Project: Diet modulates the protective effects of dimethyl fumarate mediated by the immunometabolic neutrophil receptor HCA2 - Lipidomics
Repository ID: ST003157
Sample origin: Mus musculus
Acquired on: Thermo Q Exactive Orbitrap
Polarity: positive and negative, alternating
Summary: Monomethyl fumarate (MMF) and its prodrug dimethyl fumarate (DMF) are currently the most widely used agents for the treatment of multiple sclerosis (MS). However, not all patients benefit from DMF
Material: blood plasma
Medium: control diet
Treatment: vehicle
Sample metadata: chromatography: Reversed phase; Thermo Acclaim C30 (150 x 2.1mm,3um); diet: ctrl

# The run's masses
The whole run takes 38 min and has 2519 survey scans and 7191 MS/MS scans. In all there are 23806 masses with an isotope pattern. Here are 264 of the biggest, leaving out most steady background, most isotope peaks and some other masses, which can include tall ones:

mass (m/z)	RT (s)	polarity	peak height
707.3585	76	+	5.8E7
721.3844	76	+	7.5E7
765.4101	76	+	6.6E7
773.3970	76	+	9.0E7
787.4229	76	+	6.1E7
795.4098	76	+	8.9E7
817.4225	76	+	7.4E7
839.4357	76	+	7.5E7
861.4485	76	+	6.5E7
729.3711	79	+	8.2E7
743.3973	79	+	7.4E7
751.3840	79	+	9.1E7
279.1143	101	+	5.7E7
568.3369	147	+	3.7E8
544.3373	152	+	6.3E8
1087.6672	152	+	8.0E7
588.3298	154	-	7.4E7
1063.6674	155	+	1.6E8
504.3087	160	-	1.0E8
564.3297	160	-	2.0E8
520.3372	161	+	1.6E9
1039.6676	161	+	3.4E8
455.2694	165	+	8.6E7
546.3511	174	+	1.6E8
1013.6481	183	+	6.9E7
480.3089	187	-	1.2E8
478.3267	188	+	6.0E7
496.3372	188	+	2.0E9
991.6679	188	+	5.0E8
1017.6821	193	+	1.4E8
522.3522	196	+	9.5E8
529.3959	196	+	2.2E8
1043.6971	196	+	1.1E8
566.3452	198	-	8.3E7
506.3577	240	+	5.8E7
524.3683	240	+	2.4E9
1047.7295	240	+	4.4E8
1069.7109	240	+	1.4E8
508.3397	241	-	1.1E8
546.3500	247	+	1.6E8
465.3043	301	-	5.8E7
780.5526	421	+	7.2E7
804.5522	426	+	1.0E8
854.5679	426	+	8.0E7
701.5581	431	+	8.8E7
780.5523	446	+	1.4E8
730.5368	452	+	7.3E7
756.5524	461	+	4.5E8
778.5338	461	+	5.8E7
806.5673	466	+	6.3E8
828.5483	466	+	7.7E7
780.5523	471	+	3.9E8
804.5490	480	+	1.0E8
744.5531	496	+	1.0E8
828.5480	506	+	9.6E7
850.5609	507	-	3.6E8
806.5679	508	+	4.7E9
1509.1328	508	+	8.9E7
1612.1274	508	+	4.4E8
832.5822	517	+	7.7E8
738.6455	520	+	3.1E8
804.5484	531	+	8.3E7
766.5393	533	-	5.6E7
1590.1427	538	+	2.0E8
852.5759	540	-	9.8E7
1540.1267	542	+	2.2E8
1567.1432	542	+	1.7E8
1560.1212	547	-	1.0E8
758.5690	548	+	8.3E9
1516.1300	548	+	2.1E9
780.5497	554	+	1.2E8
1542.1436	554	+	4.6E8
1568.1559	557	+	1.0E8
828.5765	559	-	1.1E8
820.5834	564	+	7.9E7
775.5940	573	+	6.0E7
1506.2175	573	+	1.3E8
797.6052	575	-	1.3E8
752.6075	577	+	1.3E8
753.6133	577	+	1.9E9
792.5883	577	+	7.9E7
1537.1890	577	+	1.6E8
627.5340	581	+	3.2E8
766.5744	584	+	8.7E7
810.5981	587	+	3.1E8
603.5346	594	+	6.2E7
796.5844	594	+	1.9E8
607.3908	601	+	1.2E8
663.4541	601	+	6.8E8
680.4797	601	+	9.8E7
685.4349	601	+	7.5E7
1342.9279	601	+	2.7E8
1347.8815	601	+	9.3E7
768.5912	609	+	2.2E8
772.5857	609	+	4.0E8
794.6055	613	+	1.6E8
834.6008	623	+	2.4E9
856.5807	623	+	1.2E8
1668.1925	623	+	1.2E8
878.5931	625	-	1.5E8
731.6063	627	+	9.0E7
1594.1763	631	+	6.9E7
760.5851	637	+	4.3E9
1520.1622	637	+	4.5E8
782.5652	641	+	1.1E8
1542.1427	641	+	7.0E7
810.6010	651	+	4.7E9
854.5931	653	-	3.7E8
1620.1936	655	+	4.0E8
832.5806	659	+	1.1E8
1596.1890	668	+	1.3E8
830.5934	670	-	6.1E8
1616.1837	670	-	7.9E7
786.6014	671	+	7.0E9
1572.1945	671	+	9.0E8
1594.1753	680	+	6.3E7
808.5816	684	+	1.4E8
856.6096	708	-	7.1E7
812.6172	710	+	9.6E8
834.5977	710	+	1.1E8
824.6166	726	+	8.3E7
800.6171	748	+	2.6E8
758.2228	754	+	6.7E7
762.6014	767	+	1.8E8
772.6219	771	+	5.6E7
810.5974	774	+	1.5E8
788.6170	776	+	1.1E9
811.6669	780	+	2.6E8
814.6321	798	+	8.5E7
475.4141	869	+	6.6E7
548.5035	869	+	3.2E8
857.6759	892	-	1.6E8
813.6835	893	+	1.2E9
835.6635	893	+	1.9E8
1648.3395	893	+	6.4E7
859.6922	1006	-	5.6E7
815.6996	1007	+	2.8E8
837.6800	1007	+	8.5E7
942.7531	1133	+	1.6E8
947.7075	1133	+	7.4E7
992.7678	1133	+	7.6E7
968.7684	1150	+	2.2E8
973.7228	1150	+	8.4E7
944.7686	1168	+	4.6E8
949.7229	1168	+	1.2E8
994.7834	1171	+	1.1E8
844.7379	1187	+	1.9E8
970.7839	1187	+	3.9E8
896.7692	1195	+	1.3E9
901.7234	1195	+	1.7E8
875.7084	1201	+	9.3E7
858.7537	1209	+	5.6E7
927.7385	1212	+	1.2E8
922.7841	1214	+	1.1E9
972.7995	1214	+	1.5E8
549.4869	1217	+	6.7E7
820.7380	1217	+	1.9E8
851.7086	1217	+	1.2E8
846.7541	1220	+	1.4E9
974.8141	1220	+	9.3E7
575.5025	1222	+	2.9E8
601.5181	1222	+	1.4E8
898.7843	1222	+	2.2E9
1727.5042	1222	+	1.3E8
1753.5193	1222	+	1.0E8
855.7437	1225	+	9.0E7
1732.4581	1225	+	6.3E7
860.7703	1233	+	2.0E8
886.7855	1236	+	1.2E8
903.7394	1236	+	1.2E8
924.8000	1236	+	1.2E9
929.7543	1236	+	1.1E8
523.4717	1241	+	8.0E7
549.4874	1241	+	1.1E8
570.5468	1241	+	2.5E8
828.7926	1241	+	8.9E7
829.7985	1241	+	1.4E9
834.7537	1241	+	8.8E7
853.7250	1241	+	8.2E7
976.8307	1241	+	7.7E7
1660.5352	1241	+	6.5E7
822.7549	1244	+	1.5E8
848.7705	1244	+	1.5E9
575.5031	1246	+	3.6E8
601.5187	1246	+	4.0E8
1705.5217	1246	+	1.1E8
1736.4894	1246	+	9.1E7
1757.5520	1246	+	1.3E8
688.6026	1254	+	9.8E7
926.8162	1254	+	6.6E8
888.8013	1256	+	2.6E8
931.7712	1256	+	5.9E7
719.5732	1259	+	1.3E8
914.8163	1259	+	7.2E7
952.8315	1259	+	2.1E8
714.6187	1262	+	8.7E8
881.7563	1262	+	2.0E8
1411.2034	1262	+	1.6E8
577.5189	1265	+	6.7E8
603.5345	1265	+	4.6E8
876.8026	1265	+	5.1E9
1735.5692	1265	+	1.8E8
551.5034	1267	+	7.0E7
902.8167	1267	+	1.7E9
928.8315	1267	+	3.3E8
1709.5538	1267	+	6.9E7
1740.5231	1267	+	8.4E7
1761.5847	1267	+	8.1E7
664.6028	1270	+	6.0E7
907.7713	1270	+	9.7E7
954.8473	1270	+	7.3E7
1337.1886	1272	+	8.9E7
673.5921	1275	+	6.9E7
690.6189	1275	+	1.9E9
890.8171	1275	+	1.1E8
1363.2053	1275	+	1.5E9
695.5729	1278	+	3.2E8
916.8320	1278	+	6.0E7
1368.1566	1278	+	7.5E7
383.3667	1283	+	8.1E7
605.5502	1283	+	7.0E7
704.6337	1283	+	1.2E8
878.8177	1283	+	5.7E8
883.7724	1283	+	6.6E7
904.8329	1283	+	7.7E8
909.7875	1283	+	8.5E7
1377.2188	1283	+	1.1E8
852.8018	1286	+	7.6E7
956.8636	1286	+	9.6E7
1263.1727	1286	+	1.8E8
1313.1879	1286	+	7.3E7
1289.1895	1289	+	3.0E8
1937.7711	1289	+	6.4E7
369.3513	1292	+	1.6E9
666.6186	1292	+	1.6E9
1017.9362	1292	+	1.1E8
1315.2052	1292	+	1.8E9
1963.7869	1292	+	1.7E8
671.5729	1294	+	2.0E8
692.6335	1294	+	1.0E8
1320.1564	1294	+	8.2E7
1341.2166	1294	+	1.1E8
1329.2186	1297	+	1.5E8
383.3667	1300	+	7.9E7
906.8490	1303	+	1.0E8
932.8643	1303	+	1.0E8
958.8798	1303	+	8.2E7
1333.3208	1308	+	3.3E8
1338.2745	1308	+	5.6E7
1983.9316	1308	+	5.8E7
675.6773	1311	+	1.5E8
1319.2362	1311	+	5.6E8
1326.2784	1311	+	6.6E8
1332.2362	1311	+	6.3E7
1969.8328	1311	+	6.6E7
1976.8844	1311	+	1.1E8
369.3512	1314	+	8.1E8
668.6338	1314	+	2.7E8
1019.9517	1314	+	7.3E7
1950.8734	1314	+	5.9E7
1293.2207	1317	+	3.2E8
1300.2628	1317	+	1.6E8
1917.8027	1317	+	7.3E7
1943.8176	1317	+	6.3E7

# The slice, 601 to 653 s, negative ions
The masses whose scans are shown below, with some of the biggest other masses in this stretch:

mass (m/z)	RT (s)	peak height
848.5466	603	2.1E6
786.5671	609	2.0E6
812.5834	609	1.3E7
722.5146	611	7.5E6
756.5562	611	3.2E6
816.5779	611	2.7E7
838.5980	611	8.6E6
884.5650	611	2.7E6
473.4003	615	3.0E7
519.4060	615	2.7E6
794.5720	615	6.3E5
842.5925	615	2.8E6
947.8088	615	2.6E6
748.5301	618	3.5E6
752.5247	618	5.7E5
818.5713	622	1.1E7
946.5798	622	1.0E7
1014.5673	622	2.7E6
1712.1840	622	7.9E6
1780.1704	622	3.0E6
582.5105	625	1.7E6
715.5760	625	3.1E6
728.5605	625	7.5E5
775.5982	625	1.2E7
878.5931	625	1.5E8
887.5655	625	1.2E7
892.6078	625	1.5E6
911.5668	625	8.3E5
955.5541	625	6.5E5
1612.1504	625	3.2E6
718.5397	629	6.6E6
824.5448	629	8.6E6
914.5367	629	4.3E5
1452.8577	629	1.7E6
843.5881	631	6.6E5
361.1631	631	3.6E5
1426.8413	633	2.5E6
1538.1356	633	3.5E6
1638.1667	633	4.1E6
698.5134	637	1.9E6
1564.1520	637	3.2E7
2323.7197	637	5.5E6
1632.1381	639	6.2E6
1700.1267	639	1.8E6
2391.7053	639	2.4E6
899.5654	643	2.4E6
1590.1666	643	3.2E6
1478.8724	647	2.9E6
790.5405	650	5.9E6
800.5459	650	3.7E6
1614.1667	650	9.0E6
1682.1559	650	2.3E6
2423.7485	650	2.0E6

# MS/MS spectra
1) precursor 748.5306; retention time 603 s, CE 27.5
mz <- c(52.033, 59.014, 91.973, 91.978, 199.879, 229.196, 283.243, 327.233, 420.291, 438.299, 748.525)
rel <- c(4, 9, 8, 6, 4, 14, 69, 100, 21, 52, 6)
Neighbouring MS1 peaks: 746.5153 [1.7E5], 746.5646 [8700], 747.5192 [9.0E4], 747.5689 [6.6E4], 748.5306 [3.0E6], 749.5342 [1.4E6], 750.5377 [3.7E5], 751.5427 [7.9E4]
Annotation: The ion is C43H75NO7P-. Class: Glycerophospholipids.
Assigned peaks: 59.014 C2H3O2-; 229.196 C17H25-; 283.243 C21H31-; 420.291 C21H43NO5P-; 438.299 C21H45NO6P-; 748.525 precursor

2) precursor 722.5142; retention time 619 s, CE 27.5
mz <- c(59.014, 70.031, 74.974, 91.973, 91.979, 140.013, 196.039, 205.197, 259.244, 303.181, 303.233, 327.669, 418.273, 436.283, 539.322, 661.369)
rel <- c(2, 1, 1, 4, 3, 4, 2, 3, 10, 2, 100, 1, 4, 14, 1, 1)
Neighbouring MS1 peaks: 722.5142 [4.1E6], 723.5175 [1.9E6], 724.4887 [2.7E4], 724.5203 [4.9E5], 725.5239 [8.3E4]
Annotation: C41H73NO7P-; most likely C41H74NO7P as [M-H]-. No structure assigned. Class: Glycerophospholipids.
Assigned peaks: 140.013 C2H7NO4P-; 259.244 C19H31-; 303.233 C20H31O2-; 418.273 C21H41NO5P-; 436.283 C21H43NO6P-

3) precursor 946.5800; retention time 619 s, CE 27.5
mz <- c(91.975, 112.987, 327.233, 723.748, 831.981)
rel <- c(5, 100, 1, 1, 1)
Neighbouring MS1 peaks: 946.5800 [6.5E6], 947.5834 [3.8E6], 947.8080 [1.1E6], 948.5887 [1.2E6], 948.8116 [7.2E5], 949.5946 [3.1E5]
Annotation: The ion is C50H86NNaO12P-. This ion alone may not settle the call.

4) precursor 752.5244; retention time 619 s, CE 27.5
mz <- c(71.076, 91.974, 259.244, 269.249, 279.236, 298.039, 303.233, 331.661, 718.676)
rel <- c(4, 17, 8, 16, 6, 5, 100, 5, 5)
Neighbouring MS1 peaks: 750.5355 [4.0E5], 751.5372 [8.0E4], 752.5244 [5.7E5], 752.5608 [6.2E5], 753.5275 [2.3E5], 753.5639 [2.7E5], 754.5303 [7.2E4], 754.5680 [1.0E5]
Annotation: C42H75NO8P-; most likely C42H76NO8P as [M-H]-. No structure assigned.
Assigned peaks: 259.244 C19H31-; 269.249 C17H33O2-; 303.233 C20H31O2-

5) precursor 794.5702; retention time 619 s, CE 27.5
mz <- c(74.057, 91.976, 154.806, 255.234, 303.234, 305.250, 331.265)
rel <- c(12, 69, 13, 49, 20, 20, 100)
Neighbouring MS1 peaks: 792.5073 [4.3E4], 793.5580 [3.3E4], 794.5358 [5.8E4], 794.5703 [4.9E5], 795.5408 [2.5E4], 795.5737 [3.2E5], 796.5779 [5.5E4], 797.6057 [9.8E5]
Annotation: C45H81NO8P-; most likely C45H82NO8P as [M-H]-. No structure assigned. Class: Glycerophospholipids.
Assigned peaks: 255.234 C16H31O2-; 303.234 C20H31O2-; 305.250 C20H33O2-; 331.265 C22H35O2-
Possible structures for C45H82NO8P [M-H]- (probability): PE-NMe2(22:4(7Z,10Z,13Z,16Z)/16:0), CCCCCC=CCC=CCC=CCC=CCCCCCC(=O)OCC(COP(=O)(O)OCCN(C)C)OC(=O)CCCCCCCCCCCCCCC: 0.14; PE-NMe2(16:0/22:4(7Z,10Z,13Z,16Z)), CCCCCC=CCC=CCC=CCC=CCCCCCC(=O)OC(COC(=O)CCCCCCCCCCCCCCC)COP(=O)(O)OCCN(C)C: 0.14; PE-NMe2(18:1(11Z)/20:3(8Z,11Z,14Z)), CCCCCC=CCC=CCC=CCCCCCCC(=O)OC(COC(=O)CCCCCCCCCC=CCCCCCC)COP(=O)(O)OCCN(C)C: 0.04; PE-NMe2(20:3(8Z,11Z,14Z)/18:1(9Z)), CCCCCC=CCC=CCC=CCCCCCCC(=O)OCC(COP(=O)(O)OCCN(C)C)OC(=O)CCCCCCCC=CCCCCCCCC: 0.04; not listed: 0.64

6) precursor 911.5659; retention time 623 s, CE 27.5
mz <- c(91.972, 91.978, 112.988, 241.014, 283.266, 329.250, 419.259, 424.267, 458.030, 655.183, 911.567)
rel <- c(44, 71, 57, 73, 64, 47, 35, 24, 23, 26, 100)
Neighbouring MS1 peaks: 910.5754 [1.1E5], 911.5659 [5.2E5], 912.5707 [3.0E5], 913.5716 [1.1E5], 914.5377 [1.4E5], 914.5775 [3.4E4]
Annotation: PI 18:0_22:5, C49H85O13P, [M-H]-; phosphatidylinositol by its class-specific fragments.
Assigned peaks: 112.988 C4HO4-; 283.266 C18H35O2-; 329.250 C22H33O2-; 911.567 precursor

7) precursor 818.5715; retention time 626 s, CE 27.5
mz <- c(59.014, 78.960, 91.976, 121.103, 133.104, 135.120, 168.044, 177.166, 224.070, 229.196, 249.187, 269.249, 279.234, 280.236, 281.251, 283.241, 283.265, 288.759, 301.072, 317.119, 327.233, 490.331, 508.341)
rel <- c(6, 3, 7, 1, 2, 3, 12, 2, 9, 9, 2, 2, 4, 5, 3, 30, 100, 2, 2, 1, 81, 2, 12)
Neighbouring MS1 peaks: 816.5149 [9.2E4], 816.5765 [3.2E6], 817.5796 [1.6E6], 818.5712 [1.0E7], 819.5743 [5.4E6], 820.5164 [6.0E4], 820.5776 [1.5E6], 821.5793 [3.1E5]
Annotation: C47H81NO8P-; most likely C47H82NO8P as [M-H]-. No structure assigned. Class: Glycerophospholipids.
Assigned peaks: 59.014 C2H3O2-; 168.044 C4H11NO4P-; 224.070 C7H15NO5P-; 229.196 C17H25-; 279.234 C18H31O2-; 283.265 C18H35O2-

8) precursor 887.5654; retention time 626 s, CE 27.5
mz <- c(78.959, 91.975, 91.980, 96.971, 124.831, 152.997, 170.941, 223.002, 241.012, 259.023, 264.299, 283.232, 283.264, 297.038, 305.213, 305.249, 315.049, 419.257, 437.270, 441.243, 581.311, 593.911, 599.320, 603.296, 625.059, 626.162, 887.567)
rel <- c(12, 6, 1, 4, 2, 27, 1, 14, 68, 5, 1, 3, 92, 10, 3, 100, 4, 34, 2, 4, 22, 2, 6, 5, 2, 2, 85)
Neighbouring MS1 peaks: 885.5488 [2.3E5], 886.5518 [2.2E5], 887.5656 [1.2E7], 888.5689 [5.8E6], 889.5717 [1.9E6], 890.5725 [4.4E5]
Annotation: phosphatidylinositol; PI 18:0_20:3; C47H85O13P; [M-H]-.
Assigned peaks: 78.959 O3P-; 152.997 C3H6O5P-; 223.002 C6H8O7P-; 241.012 C6H10O8P-; 259.023 C6H12O9P-; 283.264 C18H35O2-; 297.038 C9H14O9P-; 305.249 C20H33O2-; 315.049 C9H16O10P-; 419.257 C21H40O6P-; 581.311 C27H50O11P-; 599.320 C27H52O12P-; 603.296 C29H48O11P-; 887.567 precursor

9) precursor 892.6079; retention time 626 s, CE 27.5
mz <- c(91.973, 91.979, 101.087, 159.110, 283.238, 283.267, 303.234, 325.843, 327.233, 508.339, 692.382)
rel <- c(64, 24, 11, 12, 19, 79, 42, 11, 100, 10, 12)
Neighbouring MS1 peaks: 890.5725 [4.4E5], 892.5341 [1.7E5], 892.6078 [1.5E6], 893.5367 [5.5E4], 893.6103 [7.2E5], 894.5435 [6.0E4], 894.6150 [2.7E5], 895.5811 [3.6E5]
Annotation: Probably PC 40:6, C48H84NO8P, as [M+CH3COO]-.
Assigned peaks: 283.267 C18H35O2-; 303.234 C20H31O2-; 508.339 C25H51NO7P-

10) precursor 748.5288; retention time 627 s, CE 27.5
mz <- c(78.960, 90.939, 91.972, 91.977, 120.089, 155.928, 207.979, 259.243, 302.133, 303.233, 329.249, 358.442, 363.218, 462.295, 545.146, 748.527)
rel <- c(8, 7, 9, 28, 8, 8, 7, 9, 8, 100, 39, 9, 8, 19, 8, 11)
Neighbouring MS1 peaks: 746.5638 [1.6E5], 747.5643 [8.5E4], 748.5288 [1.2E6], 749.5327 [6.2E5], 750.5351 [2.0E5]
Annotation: C43H75NO7P-; most likely C43H76NO7P as [M-H]-. No structure assigned. Class: Glycerophospholipids.
Assigned peaks: 78.960 O3P-; 259.243 C19H31-; 303.233 C20H31O2-; 329.249 C22H33O2-; 462.295 C27H43O4P-•; 748.527 precursor

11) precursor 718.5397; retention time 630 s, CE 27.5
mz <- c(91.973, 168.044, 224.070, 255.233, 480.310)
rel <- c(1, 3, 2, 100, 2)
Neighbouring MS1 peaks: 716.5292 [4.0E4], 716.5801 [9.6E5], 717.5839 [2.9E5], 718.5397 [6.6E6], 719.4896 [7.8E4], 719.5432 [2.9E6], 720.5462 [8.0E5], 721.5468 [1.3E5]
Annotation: Probably PE 34:0, C39H78NO8P, as [M-H]-.
Assigned peaks: 255.233 C16H31O2-

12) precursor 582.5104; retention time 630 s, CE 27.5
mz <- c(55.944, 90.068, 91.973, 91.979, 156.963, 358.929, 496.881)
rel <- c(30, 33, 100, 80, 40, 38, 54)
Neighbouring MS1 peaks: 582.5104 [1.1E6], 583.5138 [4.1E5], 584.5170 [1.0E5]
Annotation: Tentative composition C35H68NO5-. Much of the strong signal is not assigned to this ion.

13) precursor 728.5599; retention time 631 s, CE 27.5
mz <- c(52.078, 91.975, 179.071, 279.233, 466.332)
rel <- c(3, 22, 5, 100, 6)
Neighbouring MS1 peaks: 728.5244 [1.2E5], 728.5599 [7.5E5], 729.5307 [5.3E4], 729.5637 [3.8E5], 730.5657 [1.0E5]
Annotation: Probably PE O-36:2, C41H80NO7P, as [M-H]-.
Assigned peaks: 179.071 C10H11O3-; 279.233 C18H31O2-; 466.332 C23H49NO6P-

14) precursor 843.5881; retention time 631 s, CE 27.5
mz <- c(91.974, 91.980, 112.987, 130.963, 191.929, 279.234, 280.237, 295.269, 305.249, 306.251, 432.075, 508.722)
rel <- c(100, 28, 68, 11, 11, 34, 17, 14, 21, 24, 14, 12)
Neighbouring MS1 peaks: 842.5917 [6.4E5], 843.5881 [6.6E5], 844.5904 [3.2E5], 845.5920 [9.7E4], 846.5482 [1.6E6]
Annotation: The ion is C46H85NO10P-. The selected precursor is its M+1 isotope peak.

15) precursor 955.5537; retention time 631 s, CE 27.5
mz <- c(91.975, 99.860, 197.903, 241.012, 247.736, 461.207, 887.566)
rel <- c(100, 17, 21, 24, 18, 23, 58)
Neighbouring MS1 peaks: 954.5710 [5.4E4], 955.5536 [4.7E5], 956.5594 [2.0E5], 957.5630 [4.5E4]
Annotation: Appears at about the same time as scan 8, and together they fit one molecule, C47H85O13P, as [M-H]- there and [M-H+HCOONa]- here. Without that clue: Tentatively the lipid PI 40:6 (C49H83O13P, [M+HCOO]-).
Assigned peaks: 241.012 C6H10O8P-

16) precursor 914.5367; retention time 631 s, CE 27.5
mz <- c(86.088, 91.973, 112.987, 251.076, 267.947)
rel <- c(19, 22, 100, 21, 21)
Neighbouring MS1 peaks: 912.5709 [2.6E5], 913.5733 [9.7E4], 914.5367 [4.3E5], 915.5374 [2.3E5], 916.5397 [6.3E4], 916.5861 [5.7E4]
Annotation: Tentative composition C45H80F3NO12P-. This ion alone may not settle the call.
Assigned peaks: 112.987 C2F3O2-

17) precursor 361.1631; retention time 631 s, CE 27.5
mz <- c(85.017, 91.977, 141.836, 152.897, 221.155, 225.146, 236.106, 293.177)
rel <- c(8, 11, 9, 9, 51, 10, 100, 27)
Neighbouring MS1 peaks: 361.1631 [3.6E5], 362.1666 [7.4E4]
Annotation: C18H26NaO6-; most likely C17H26O4 as [M-H+HCOONa]-. No structure assigned. This ion alone may not settle the call.
Assigned peaks: 221.155 C14H21O2- (loss of C4H5NaO4); 293.177 C17H25O4- (loss of CHNaO2)

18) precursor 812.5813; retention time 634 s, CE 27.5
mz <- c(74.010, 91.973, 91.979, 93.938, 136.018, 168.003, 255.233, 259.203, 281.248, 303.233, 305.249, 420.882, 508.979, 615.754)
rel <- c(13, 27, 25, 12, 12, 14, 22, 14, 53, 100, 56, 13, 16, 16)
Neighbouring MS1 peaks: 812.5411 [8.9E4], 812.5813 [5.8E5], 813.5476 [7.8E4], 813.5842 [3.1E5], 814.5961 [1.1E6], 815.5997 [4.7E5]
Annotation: C45H83NO9P-; most likely C44H82NO7P as [M+HCOO]-. No structure assigned. Class: Glycerophospholipids. This scan alone may not settle the call.
Assigned peaks: 136.018 C3H7NO3P-; 255.233 C16H31O2-; 281.248 C18H33O2-; 303.233 C20H31O2-; 305.249 C20H33O2-

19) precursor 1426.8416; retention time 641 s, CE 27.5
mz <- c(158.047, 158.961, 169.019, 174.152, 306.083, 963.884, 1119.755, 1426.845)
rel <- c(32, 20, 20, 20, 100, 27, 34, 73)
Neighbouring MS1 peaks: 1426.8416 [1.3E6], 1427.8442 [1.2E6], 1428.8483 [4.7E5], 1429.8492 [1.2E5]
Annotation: Tentative composition C69H124N3O27-. Class: Sphingolipids.
Assigned peaks: 158.047 C6H8NO4-; 306.083 C11H16NO9-; 1426.845 precursor

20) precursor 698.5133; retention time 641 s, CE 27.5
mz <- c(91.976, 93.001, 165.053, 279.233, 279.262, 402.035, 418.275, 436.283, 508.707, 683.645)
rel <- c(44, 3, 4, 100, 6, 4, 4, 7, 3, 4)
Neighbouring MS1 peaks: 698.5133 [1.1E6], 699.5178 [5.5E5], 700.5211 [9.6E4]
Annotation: C39H73NO7P-; most likely C39H74NO7P as [M-H]-. No structure assigned. Class: Glycerophospholipids.
Assigned peaks: 279.233 C18H31O2-; 436.283 C21H43NO6P-

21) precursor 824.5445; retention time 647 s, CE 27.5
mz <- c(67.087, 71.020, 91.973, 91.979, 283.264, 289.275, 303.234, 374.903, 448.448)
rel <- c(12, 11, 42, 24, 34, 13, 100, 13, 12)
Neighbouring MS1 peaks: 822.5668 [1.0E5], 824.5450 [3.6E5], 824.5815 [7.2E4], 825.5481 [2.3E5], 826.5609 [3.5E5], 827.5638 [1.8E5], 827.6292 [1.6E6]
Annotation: C45H79NO10P-; most likely C44H78NO8P as [M+HCOO]-. No structure assigned.
Assigned peaks: 283.264 C18H35O2-; 289.275 C17H37O3-; 303.234 C20H31O2-
Possible structures for C44H78NO8P [M+HCOO]- (probability): PE-NMe(18:1(11Z)/20:4(8Z,11Z,14Z,17Z)), CCC=CCC=CCC=CCC=CCCCCCCC(=O)OC(COC(=O)CCCCCCCCCC=CCCCCCC)COP(=O)(O)OCCNC: 0.06; PE-NMe(20:4(8Z,11Z,14Z,17Z)/18:1(11Z)), CCC=CCC=CCC=CCC=CCCCCCCC(=O)OCC(COP(=O)(O)OCCNC)OC(=O)CCCCCCCCCC=CCCCCCC: 0.04; not listed: 0.90

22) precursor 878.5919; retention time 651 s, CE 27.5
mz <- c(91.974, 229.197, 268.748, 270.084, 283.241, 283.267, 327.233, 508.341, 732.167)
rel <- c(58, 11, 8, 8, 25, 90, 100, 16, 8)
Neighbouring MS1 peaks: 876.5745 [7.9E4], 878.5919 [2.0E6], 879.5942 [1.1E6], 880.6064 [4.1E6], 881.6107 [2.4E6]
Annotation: This mass peaks at the same time as that of scan 9, and together they fit one molecule, C48H84NO8P, as [M+CH3COO]- there and [M+HCOO]- here. Tentatively the lipid PC 40:6 (C48H84NO8P, [M+HCOO]-).
Assigned peaks: 229.197 C17H25-; 283.267 C18H35O2-

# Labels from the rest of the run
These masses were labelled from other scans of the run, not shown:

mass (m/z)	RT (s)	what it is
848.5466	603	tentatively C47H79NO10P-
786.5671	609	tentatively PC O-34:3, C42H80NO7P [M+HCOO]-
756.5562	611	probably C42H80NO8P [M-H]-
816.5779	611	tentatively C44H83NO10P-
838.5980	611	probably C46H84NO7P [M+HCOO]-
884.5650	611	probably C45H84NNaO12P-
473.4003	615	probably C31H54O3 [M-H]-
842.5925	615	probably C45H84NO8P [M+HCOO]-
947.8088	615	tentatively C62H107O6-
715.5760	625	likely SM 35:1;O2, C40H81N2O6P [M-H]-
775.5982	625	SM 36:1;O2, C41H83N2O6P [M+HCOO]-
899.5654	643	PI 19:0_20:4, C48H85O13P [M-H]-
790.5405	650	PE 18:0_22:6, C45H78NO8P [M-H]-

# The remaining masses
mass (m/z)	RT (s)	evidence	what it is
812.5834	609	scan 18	probably C44H82NO7P [M+HCOO]-
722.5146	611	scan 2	probably C41H74NO7P [M-H]-
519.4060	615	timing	probably [M+HCOO]- of the molecule that gives 473.4003 (C31H54O3)
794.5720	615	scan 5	probably C45H82NO8P [M-H]-
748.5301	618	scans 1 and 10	probably C43H76NO7P [M-H]-
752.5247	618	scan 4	probably C42H76NO8P [M-H]-
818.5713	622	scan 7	probably C47H82NO8P [M-H]-
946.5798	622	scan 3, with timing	probably C50H86NNaO12P-, though it may just be [M+CF3COO]- of the molecule that gives 892.6078 (likely PC 40:6)
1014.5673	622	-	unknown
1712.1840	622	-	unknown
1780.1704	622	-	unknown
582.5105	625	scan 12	tentatively C35H68NO5- (the spectrum may be mixed)
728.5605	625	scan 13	likely PE O-36:2, C41H80NO7P [M-H]-
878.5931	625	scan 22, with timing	probably [M+HCOO]- of the molecule that gives 892.6078 (likely PC 40:6)
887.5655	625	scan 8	PI 18:0_20:3, C47H85O13P [M-H]-
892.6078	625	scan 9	likely PC 40:6, C48H84NO8P [M+CH3COO]-
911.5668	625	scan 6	PI 18:0_22:5, C49H85O13P [M-H]-
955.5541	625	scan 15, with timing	tentatively PI 40:6, C49H83O13P [M+HCOO]-, though it may just be [M-H+HCOONa]- of the molecule that gives 887.5655 (PI 18:0_20:3)
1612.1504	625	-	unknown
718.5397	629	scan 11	likely PE 34:0, C39H78NO8P [M-H]-
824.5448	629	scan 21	probably C44H78NO8P [M+HCOO]-
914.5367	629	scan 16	tentatively C45H80F3NO12P-
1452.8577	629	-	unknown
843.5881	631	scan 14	perhaps an isotope peak of C46H85NO10P-
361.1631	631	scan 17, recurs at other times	probably C17H26O4 [M-H+HCOONa]- (perhaps background, or a peak's tail)
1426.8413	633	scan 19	tentatively C69H124N3O27-
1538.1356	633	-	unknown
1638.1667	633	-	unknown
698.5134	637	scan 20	probably C39H74NO7P [M-H]-
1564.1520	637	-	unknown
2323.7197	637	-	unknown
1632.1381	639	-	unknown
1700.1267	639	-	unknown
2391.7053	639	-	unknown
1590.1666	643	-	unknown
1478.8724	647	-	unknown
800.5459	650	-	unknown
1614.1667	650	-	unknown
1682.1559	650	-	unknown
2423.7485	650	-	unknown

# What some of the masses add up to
- At 615 s, 2 masses probably come from one molecule, C31H54O3: 473.4003 [M-H]- and 519.4060 [M+HCOO]-.
- At 625 s, 2 masses probably come from one molecule, likely PC 40:6 (C48H84NO8P): 892.6078 [M+CH3COO]- and 878.5931 [M+HCOO]-.